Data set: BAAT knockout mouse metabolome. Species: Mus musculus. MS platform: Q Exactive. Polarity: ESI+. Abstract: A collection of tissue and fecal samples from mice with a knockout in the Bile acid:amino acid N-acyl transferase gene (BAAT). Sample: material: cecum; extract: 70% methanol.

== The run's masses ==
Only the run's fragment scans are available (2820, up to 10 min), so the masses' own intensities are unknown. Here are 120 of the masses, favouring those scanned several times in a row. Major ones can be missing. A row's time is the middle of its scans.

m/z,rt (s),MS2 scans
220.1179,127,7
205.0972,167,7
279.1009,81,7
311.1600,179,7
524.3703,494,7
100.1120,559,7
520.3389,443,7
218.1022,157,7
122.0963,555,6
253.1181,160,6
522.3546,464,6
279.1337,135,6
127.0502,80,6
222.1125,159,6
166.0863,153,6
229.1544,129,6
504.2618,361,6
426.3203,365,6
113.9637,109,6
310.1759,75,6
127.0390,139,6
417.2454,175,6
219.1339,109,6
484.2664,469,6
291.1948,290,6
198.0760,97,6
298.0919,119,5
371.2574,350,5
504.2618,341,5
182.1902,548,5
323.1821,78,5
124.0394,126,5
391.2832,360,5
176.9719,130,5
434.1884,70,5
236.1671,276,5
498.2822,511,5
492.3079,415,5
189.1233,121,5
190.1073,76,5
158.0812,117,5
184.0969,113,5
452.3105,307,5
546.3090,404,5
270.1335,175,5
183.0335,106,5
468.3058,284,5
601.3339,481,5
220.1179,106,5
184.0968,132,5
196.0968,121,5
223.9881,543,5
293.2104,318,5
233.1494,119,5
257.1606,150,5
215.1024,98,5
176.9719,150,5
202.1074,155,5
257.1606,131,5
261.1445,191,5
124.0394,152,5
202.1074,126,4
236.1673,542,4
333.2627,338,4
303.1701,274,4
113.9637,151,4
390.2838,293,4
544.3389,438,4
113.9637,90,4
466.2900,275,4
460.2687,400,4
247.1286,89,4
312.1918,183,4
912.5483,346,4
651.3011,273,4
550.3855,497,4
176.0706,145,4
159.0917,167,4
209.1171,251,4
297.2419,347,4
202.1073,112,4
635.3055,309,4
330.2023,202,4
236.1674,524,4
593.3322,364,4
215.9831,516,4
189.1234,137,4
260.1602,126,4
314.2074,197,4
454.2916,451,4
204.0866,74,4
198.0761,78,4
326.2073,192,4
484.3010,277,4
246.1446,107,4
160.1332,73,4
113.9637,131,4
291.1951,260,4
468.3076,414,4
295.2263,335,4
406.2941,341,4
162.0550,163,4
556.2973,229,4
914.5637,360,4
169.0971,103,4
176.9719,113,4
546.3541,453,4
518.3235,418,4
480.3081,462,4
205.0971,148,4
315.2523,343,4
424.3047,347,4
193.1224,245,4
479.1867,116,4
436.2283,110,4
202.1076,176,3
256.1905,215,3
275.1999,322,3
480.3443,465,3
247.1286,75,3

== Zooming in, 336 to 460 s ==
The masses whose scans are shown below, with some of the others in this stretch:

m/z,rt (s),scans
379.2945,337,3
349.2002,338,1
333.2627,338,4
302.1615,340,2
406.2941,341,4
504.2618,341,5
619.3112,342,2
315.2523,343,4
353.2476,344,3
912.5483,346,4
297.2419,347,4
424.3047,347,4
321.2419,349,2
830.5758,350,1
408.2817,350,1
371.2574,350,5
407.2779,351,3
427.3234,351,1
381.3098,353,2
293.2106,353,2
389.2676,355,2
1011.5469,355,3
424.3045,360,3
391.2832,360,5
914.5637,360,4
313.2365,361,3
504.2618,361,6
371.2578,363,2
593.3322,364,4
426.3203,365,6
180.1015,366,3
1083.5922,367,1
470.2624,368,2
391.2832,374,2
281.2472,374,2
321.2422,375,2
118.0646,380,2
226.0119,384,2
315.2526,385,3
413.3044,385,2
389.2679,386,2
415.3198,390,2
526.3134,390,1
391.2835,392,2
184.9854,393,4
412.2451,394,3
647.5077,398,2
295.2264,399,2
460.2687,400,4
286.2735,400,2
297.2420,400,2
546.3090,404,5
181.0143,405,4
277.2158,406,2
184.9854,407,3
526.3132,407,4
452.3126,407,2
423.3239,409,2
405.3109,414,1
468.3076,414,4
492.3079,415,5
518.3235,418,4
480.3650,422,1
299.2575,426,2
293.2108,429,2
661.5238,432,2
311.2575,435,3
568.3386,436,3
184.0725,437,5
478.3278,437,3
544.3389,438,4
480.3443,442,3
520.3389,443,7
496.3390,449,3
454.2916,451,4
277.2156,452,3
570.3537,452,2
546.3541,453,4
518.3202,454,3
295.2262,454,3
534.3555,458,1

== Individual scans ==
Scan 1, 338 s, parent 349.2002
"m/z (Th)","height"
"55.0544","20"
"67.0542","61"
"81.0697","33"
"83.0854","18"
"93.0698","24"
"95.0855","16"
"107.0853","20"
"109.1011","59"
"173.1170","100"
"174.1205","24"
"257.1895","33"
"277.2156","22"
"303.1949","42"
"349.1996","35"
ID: Best ion formula, uncertain: C18H30NaO5+.
Peak formulas, by exact mass: 55.0544 = C4H7+; 67.0542 = C5H7+; 81.0697 = C6H9+; 83.0854 = C6H11+; 93.0698 = C7H9+; 95.0855 = C7H11+; 107.0853 = C8H11+; 109.1011 = C8H13+; 173.1170 = C9H17O3+; 257.1895 = C18H25O+; 349.1996 = C18H30NaO5+ (precursor)

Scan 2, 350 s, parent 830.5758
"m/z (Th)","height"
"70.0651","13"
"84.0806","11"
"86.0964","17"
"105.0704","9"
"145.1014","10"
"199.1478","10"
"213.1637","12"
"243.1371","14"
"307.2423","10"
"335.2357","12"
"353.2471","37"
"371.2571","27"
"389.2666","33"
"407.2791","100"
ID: Tentatively 3-alpha-7-beta-12-keto, CC(CCC(=O)O)C1CCC2C3C(O)CC4CC(O)CCC4(C)C3CC(=O)C12C (C24H38O5, [2M+NH4]+). Class: Steroids and steroid derivatives. Another ion of the same compound would help confirm this.
Peak formulas, by exact mass: 70.0651 = C4H8N+; 84.0806 = C5H10N+; 86.0964 = C5H12N+; 105.0704 = C8H9+; 145.1014 = C11H13+; 199.1478 = C15H19+; 213.1637 = C16H21+; 243.1371 = C16H19O2+; 307.2423 = C23H31+; 335.2357 = C24H31O+; 353.2471 = C24H33O2+; 371.2571 = C24H35O3+; 389.2666 = C24H37O4+; 407.2791 = C24H39O5+

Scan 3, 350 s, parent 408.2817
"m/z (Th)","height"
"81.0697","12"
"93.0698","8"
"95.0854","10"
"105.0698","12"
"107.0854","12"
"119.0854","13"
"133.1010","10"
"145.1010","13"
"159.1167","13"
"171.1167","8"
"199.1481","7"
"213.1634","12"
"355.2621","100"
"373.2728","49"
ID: The ion is C24H39O5+. The selected precursor is its M+1 isotope peak.

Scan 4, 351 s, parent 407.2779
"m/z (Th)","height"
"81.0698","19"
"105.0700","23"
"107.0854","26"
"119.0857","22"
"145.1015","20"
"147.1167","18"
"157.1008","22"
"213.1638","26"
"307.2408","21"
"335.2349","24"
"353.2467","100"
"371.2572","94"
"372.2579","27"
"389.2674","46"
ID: Elutes with scan 2, and together they fit one molecule, C24H38O5, as [2M+NH4]+ there and [M+H]+ here. Formula C24H38O5, ion [M+H]+. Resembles 3-alpha-7-beta-12-keto (CC(CCC(=O)O)C1CCC2C3C(O)CC4CC(O)CCC4(C)C3CC(=O)C12C) but not peak for peak; possibly an isomer. Compound class: Steroids and steroid derivatives.
Peak formulas, by exact mass: 81.0698 = C6H9+; 105.0700 = C8H9+; 107.0854 = C8H11+; 119.0857 = C9H11+; 145.1015 = C11H13+; 147.1167 = C11H15+; 157.1008 = C12H13+; 213.1638 = C16H21+; 307.2408 = C23H31+; 353.2467 = C24H33O2+; 371.2572 = C24H35O3+; 389.2674 = C24H37O4+

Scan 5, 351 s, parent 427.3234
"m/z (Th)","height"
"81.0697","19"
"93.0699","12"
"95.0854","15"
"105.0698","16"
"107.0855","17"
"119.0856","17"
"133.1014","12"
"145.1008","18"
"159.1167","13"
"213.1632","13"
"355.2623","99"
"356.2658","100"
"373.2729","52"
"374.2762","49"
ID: The ion is C24H44NO5+. Class: Steroids and steroid derivatives. The selected precursor is its M+1 isotope peak.

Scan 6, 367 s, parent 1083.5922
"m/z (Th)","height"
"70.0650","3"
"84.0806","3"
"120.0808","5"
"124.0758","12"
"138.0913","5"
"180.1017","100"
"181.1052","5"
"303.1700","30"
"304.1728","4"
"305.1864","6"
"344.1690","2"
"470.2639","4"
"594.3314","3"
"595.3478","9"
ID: Fragments with one fitting formula: 138.0913 C8H12NO+, 124.0758 C7H10NO+.

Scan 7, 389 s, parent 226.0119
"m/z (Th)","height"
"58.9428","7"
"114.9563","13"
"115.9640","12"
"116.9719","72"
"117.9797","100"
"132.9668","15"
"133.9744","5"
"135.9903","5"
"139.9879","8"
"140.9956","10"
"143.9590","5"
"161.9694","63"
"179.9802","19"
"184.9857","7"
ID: Likely inorganic or metal-containing ion.

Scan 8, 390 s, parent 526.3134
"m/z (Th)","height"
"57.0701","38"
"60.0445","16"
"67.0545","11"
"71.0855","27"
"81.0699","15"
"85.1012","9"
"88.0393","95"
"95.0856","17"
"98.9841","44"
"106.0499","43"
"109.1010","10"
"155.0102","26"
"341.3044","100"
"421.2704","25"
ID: A weak lead: LPS 18:0, C24H48NO9P, [M+H]+.
Peak formulas, by exact mass: 57.0701 = C4H9+; 60.0445 = C2H6NO+; 67.0545 = C5H7+; 71.0855 = C5H11+; 81.0699 = C6H9+; 85.1012 = C6H13+; 88.0393 = C3H6NO2+; 95.0856 = C7H11+; 98.9841 = H4O4P+; 106.0499 = C3H8NO3+; 109.1010 = C8H13+; 155.0102 = C3H8O5P+; 341.3044 = C21H41O3+; 421.2704 = C21H42O6P+

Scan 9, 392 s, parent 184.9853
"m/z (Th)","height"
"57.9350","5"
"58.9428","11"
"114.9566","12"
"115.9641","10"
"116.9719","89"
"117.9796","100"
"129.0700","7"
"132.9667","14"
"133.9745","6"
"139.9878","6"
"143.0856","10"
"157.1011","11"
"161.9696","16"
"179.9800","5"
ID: Likely inorganic or metal-containing ion.

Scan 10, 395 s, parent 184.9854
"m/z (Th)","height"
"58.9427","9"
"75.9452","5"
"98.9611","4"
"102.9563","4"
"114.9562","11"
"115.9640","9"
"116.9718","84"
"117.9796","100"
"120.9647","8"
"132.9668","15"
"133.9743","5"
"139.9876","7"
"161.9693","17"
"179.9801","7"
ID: Likely inorganic or metal-containing ion.

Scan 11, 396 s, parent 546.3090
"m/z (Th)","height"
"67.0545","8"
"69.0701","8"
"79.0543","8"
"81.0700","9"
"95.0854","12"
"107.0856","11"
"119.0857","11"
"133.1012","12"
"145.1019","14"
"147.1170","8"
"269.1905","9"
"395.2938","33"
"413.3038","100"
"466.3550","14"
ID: Ion C27H48NO8S+, likely [M+NH4]+ of C27H44O8S; structure open.

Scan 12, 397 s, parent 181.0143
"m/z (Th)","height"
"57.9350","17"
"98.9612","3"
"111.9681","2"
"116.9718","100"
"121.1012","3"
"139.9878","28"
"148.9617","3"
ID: Likely inorganic or metal-containing ion.

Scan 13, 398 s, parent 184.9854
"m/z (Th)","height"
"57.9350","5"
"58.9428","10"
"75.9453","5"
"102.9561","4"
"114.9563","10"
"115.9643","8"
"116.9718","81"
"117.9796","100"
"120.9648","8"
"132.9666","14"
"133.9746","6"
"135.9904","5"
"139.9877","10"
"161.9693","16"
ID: Likely inorganic or metal-containing ion.

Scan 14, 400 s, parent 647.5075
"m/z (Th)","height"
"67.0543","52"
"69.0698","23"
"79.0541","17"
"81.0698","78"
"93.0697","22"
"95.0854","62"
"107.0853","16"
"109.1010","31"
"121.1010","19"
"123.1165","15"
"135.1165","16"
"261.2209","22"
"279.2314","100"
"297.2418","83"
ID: Best ion formula, uncertain: C36H71O9+. Another ion of the same compound would help confirm this.
Peak formulas, by exact mass: 67.0543 = C5H7+; 69.0698 = C5H9+; 79.0541 = C6H7+; 81.0698 = C6H9+; 93.0697 = C7H9+; 95.0854 = C7H11+; 107.0853 = C8H11+; 109.1010 = C8H13+; 121.1010 = C9H13+; 123.1165 = C9H15+; 135.1165 = C10H15+; 261.2209 = C18H29O+; 279.2314 = C18H31O2+; 297.2418 = C18H33O3+

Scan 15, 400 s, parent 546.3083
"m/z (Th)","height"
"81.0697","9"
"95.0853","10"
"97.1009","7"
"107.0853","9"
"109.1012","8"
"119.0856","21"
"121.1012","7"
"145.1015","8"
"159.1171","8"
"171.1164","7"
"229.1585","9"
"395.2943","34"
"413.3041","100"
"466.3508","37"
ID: The ion is C27H48NO8S+. Some main peaks are unassigned, so the spectrum may be mixed.

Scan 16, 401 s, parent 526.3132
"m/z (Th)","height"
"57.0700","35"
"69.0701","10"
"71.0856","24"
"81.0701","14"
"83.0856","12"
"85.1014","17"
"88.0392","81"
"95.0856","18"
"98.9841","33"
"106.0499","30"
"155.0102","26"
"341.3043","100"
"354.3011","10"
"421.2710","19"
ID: A weak lead: LPS 18:0, C24H48NO9P, [M+H]+.
Peak formulas, by exact mass: 57.0700 = C4H9+; 69.0701 = C5H9+; 71.0856 = C5H11+; 81.0701 = C6H9+; 83.0856 = C6H11+; 85.1014 = C6H13+; 88.0392 = C3H6NO2+; 95.0856 = C7H11+; 98.9841 = H4O4P+; 106.0499 = C3H8NO3+; 155.0102 = C3H8O5P+; 341.3043 = C21H41O3+; 354.3011 = C21H40NO3+; 421.2710 = C21H42O6P+

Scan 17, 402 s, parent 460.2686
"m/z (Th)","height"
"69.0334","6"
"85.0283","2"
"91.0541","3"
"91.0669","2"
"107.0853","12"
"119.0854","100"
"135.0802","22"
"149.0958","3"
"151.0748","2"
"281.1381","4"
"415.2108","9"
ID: Best ion formula, uncertain: C26H38NO6+. This scan alone may not settle the call.
Peak formulas, by exact mass: 69.0334 = C4H5O+; 107.0853 = C8H11+; 119.0854 = C9H11+; 135.0802 = C9H11O+; 415.2108 = C24H31O6+

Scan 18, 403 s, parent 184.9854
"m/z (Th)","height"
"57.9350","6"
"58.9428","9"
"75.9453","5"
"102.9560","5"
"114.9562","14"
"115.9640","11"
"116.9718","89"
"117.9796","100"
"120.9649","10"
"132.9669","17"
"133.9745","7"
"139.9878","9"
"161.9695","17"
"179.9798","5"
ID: Likely inorganic or metal-containing ion.

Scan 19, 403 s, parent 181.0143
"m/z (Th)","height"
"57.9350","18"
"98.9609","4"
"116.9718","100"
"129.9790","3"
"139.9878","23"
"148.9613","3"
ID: Likely inorganic or metal-containing ion.

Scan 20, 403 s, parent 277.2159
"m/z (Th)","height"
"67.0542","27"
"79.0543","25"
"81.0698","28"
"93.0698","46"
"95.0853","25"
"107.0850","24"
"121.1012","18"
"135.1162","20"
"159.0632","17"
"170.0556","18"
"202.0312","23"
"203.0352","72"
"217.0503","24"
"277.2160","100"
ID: The ion is C18H29O2+.
Peak formulas, by exact mass: 67.0542 = C5H7+; 79.0543 = C6H7+; 81.0698 = C6H9+; 93.0698 = C7H9+; 95.0853 = C7H11+; 107.0850 = C8H11+; 121.1012 = C9H13+; 135.1162 = C10H15+; 277.2160 = C18H29O2+ (precursor)

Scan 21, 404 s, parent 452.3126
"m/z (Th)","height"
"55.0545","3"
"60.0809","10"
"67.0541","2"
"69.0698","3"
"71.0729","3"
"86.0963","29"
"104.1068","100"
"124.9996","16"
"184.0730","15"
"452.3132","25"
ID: Ion C22H47NO6P+, likely [M+H]+ of C22H46NO6P; structure open. Class: Glycerophospholipids.
Peak formulas, by exact mass: 60.0809 = C3H10N+; 86.0963 = C5H12N+; 104.1068 = C5H14NO+; 124.9996 = C2H6O4P+; 184.0730 = C5H15NO4P+; 452.3132 = C22H47NO6P+ (precursor)

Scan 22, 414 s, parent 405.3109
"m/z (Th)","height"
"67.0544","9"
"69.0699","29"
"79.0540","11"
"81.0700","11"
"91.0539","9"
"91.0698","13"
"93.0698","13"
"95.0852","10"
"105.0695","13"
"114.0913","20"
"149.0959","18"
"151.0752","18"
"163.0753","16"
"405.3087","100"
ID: Candidate ion formulas, none certain: C24H41N2O3+ 0.82. Top candidate: [M+H]+ of C24H40N2O3. Assuming C24H41N2O3+: fragment formulas: 163.0753 C10H11O2+, 151.0752 C9H11O2+, 149.0959 C10H13O+, 114.0913 C6H12NO+, 105.0695 C8H9+, 95.0852 C7H11+, 93.0698 C7H9+, 91.0539 C7H7+, 81.0700 C6H9+, 79.0540 C6H7+, 69.0699 C5H9+, 67.0544 C5H7+.

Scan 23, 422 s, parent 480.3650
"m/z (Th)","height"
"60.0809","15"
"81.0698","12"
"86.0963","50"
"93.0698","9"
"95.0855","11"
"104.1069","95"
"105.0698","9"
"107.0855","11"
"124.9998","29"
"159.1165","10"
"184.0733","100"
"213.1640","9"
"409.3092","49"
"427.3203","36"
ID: Fragments with one fitting formula: 159.1165 C12H15+, 107.0855 C8H11+, 105.0698 C8H9+, 104.1069 C5H14NO+, 95.0855 C7H11+, 93.0698 C7H9+, 86.0963 C5H12N+, 81.0698 C6H9+, 60.0809 C3H10N+. Possible markers: 104.1069 (choline).

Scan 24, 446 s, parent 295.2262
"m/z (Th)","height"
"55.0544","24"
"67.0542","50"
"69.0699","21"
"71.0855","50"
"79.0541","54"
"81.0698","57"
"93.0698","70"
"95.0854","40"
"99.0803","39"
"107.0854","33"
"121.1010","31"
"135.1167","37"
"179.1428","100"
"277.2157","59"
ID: Ion C18H31O3+, likely [M+H]+ of C18H30O3; structure open.
Peak formulas, by exact mass: 55.0544 = C4H7+; 67.0542 = C5H7+; 69.0699 = C5H9+; 71.0855 = C5H11+; 79.0541 = C6H7+; 81.0698 = C6H9+; 93.0698 = C7H9+; 95.0854 = C7H11+; 99.0803 = C6H11O+; 107.0854 = C8H11+; 121.1010 = C9H13+; 135.1167 = C10H15+; 179.1428 = C12H19O+; 277.2157 = C18H29O2+

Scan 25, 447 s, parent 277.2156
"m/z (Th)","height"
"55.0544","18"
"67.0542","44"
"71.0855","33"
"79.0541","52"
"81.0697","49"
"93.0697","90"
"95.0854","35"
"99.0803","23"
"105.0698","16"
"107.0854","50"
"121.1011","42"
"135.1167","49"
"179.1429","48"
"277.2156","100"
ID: The ion is C18H29O2+.
Peak formulas, by exact mass: 55.0544 = C4H7+; 67.0542 = C5H7+; 71.0855 = C5H11+; 79.0541 = C6H7+; 81.0697 = C6H9+; 93.0697 = C7H9+; 95.0854 = C7H11+; 99.0803 = C6H11O+; 105.0698 = C8H9+; 107.0854 = C8H11+; 121.1011 = C9H13+; 135.1167 = C10H15+; 179.1429 = C12H19O+; 277.2156 = C18H29O2+ (precursor)

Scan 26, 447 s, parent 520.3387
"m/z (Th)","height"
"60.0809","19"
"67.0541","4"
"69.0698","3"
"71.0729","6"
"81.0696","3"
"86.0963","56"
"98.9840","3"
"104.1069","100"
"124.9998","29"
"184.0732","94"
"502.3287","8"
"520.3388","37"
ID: LPC 18:2, C26H50NO7P, [M+H]+; lysophosphatidylcholine by its class-specific fragments.
Peak formulas, by exact mass: 60.0809 = C3H10N+; 86.0963 = C5H12N+; 104.1069 = C5H14NO+; 124.9998 = C2H6O4P+; 184.0732 = C5H15NO4P+; 502.3287 = C26H49NO6P+; 520.3388 = C26H51NO7P+ (precursor)

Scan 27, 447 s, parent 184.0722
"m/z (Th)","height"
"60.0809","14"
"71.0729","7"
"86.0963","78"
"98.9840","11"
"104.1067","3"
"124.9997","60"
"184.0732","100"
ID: The ion is C5H15NO4P+. May be an in-source fragment.
Peak formulas, by exact mass: 60.0809 = C3H10N+; 86.0963 = C5H12N+; 98.9840 = H4O4P+; 124.9997 = C2H6O4P+; 184.0732 = C5H15NO4P+ (precursor)

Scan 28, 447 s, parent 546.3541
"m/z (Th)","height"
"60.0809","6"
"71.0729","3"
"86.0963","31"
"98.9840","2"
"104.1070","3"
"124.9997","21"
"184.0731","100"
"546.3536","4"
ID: Fragments are those of a lysophosphatidylcholine. Mass fits LPC 20:3, C28H52NO7P, as [M+H]+.
Peak formulas, by exact mass: 60.0809 = C3H10N+; 86.0963 = C5H12N+; 124.9997 = C2H6O4P+; 184.0731 = C5H15NO4P+; 546.3536 = C28H53NO7P+ (precursor)

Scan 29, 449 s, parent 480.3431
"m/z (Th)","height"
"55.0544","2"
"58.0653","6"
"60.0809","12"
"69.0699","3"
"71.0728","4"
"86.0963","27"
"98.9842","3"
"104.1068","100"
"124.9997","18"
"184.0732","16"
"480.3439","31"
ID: The ion is C24H51NO6P+. Class: Glycerophospholipids.
Peak formulas, by exact mass: 58.0653 = C3H8N+; 60.0809 = C3H10N+; 86.0963 = C5H12N+; 104.1068 = C5H14NO+; 124.9997 = C2H6O4P+; 184.0732 = C5H15NO4P+; 480.3439 = C24H51NO6P+ (precursor)

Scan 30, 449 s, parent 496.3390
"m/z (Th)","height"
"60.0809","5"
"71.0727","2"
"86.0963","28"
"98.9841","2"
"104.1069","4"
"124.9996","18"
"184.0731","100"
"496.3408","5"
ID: lysophosphatidylcholine; LPC 16:0; C24H50NO7P; [M+H]+.
Peak formulas, by exact mass: 60.0809 = C3H10N+; 86.0963 = C5H12N+; 124.9996 = C2H6O4P+; 184.0731 = C5H15NO4P+; 496.3408 = C24H51NO7P+ (precursor)

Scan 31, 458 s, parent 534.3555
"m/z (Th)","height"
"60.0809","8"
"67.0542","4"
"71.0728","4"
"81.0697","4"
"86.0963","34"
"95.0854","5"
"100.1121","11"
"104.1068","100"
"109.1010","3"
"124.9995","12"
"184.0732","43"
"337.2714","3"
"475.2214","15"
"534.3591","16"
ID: [M+H]+ of LPC 19:2, C27H52NO7P (rule-based lipid annotation).
Peak formulas, by exact mass: 60.0809 = C3H10N+; 67.0542 = C5H7+; 81.0697 = C6H9+; 86.0963 = C5H12N+; 95.0854 = C7H11+; 100.1121 = C6H14N+; 104.1068 = C5H14NO+; 124.9995 = C2H6O4P+; 184.0732 = C5H15NO4P+; 534.3591 = C27H53NO7P+ (precursor)

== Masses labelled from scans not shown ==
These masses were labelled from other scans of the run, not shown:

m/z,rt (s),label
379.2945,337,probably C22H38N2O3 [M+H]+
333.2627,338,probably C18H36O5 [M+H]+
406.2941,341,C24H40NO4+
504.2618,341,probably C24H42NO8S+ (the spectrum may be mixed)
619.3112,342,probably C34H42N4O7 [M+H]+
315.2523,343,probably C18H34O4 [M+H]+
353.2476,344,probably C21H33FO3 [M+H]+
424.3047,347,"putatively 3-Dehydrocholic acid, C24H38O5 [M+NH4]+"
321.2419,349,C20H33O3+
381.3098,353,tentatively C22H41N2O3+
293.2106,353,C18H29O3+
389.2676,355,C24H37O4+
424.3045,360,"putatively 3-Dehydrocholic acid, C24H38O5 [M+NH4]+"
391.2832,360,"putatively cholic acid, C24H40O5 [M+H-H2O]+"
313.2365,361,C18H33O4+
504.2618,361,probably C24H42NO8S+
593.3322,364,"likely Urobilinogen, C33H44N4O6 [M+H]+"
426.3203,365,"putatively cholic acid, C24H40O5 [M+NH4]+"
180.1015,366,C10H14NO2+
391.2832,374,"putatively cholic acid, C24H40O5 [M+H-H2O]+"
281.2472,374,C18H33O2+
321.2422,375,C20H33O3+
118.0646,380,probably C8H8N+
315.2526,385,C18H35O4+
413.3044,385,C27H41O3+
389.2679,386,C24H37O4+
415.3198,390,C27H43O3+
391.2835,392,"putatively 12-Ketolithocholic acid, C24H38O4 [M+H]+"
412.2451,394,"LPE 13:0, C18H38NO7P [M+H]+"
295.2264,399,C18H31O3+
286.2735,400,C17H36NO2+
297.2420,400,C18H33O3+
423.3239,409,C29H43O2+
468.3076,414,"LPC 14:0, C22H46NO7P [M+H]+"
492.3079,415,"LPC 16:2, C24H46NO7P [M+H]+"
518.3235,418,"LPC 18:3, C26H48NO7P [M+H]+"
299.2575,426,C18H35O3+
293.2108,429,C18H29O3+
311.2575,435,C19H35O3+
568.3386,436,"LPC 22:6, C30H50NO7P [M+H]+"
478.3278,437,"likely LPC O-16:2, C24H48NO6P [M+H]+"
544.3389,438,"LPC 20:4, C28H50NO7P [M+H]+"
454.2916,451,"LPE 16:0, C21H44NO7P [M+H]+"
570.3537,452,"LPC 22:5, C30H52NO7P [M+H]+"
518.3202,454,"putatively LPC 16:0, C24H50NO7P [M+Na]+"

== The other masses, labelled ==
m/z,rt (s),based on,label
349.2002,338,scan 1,tentatively C18H30NaO5+
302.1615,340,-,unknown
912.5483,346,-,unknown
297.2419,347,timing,probably [M+H-H2O]+ of the molecule that gives 315.2523 (C18H34O4)
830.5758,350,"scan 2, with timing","tentatively 3-alpha-7-beta-12-keto, C24H38O5 [2M+NH4]+, though it may just be [2M+NH4]+ of the molecule that gives 424.3047 (putatively 3-Dehydrocholic acid)"
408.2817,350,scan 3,perhaps an isotope peak of C24H39O5+
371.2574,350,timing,probably [M+H-2H2O]+ of the molecule that gives 424.3047 (putatively 3-Dehydrocholic acid)
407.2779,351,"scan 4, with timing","tentatively 3-alpha-7-beta-12-keto or an isomer, C24H38O5 [M+H]+, though it may just be [M+H]+ of the molecule that gives 424.3047 (putatively 3-Dehydrocholic acid)"
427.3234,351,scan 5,perhaps an isotope peak of C24H44NO5+
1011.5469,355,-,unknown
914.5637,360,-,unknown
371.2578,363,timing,probably [M+H-2H2O]+ of the molecule that gives 424.3045 (putatively 3-Dehydrocholic acid)
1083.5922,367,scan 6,unknown
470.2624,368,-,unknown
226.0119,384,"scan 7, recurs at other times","probably an inorganic or metal-containing ion (perhaps background, or a peak's tail)"
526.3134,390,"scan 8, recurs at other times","tentatively LPS 18:0, C24H48NO9P [M+H]+ (perhaps background, or a peak's tail)"
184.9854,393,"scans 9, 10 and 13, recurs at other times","probably an inorganic or metal-containing ion (perhaps background, or a peak's tail)"
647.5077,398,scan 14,tentatively C36H71O9+
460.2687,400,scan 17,tentatively C26H38NO6+
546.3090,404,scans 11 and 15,probably C27H44O8S [M+NH4]+
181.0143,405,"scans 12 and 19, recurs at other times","probably an inorganic or metal-containing ion (perhaps background, or a peak's tail)"
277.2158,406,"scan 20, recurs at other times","C18H29O2+ (perhaps background, or a peak's tail)"
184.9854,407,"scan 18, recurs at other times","probably an inorganic or metal-containing ion (perhaps background, or a peak's tail)"
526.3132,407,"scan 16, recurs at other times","tentatively LPS 18:0, C24H48NO9P [M+H]+ (perhaps background, or a peak's tail)"
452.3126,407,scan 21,probably C22H46NO6P [M+H]+
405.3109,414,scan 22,unknown
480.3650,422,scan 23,unknown
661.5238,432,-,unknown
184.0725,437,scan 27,C5H15NO4P+
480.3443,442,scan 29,C24H51NO6P+
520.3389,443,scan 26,"LPC 18:2, C26H50NO7P [M+H]+"
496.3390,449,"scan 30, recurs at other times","LPC 16:0, C24H50NO7P [M+H]+ (perhaps background, or a peak's tail)"
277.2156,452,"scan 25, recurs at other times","C18H29O2+ (perhaps background, or a peak's tail)"
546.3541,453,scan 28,"LPC 20:3, C28H52NO7P [M+H]+"
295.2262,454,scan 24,probably C18H30O3 [M+H]+
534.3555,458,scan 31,"LPC 19:2, C27H52NO7P [M+H]+"

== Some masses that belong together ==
- At 343 s, 2 masses probably come from one molecule, C18H34O4: 315.2523 [M+H]+ and 297.2419 [M+H-H2O]+.
- At 347 s, 2 masses probably come from one molecule, putatively 3-Dehydrocholic acid (C24H38O5): 424.3047 [M+NH4]+ and 371.2574 [M+H-2H2O]+.
- At 360 s, 2 masses probably come from one molecule, putatively 3-Dehydrocholic acid (C24H38O5): 424.3045 [M+NH4]+ and 371.2578 [M+H-2H2O]+.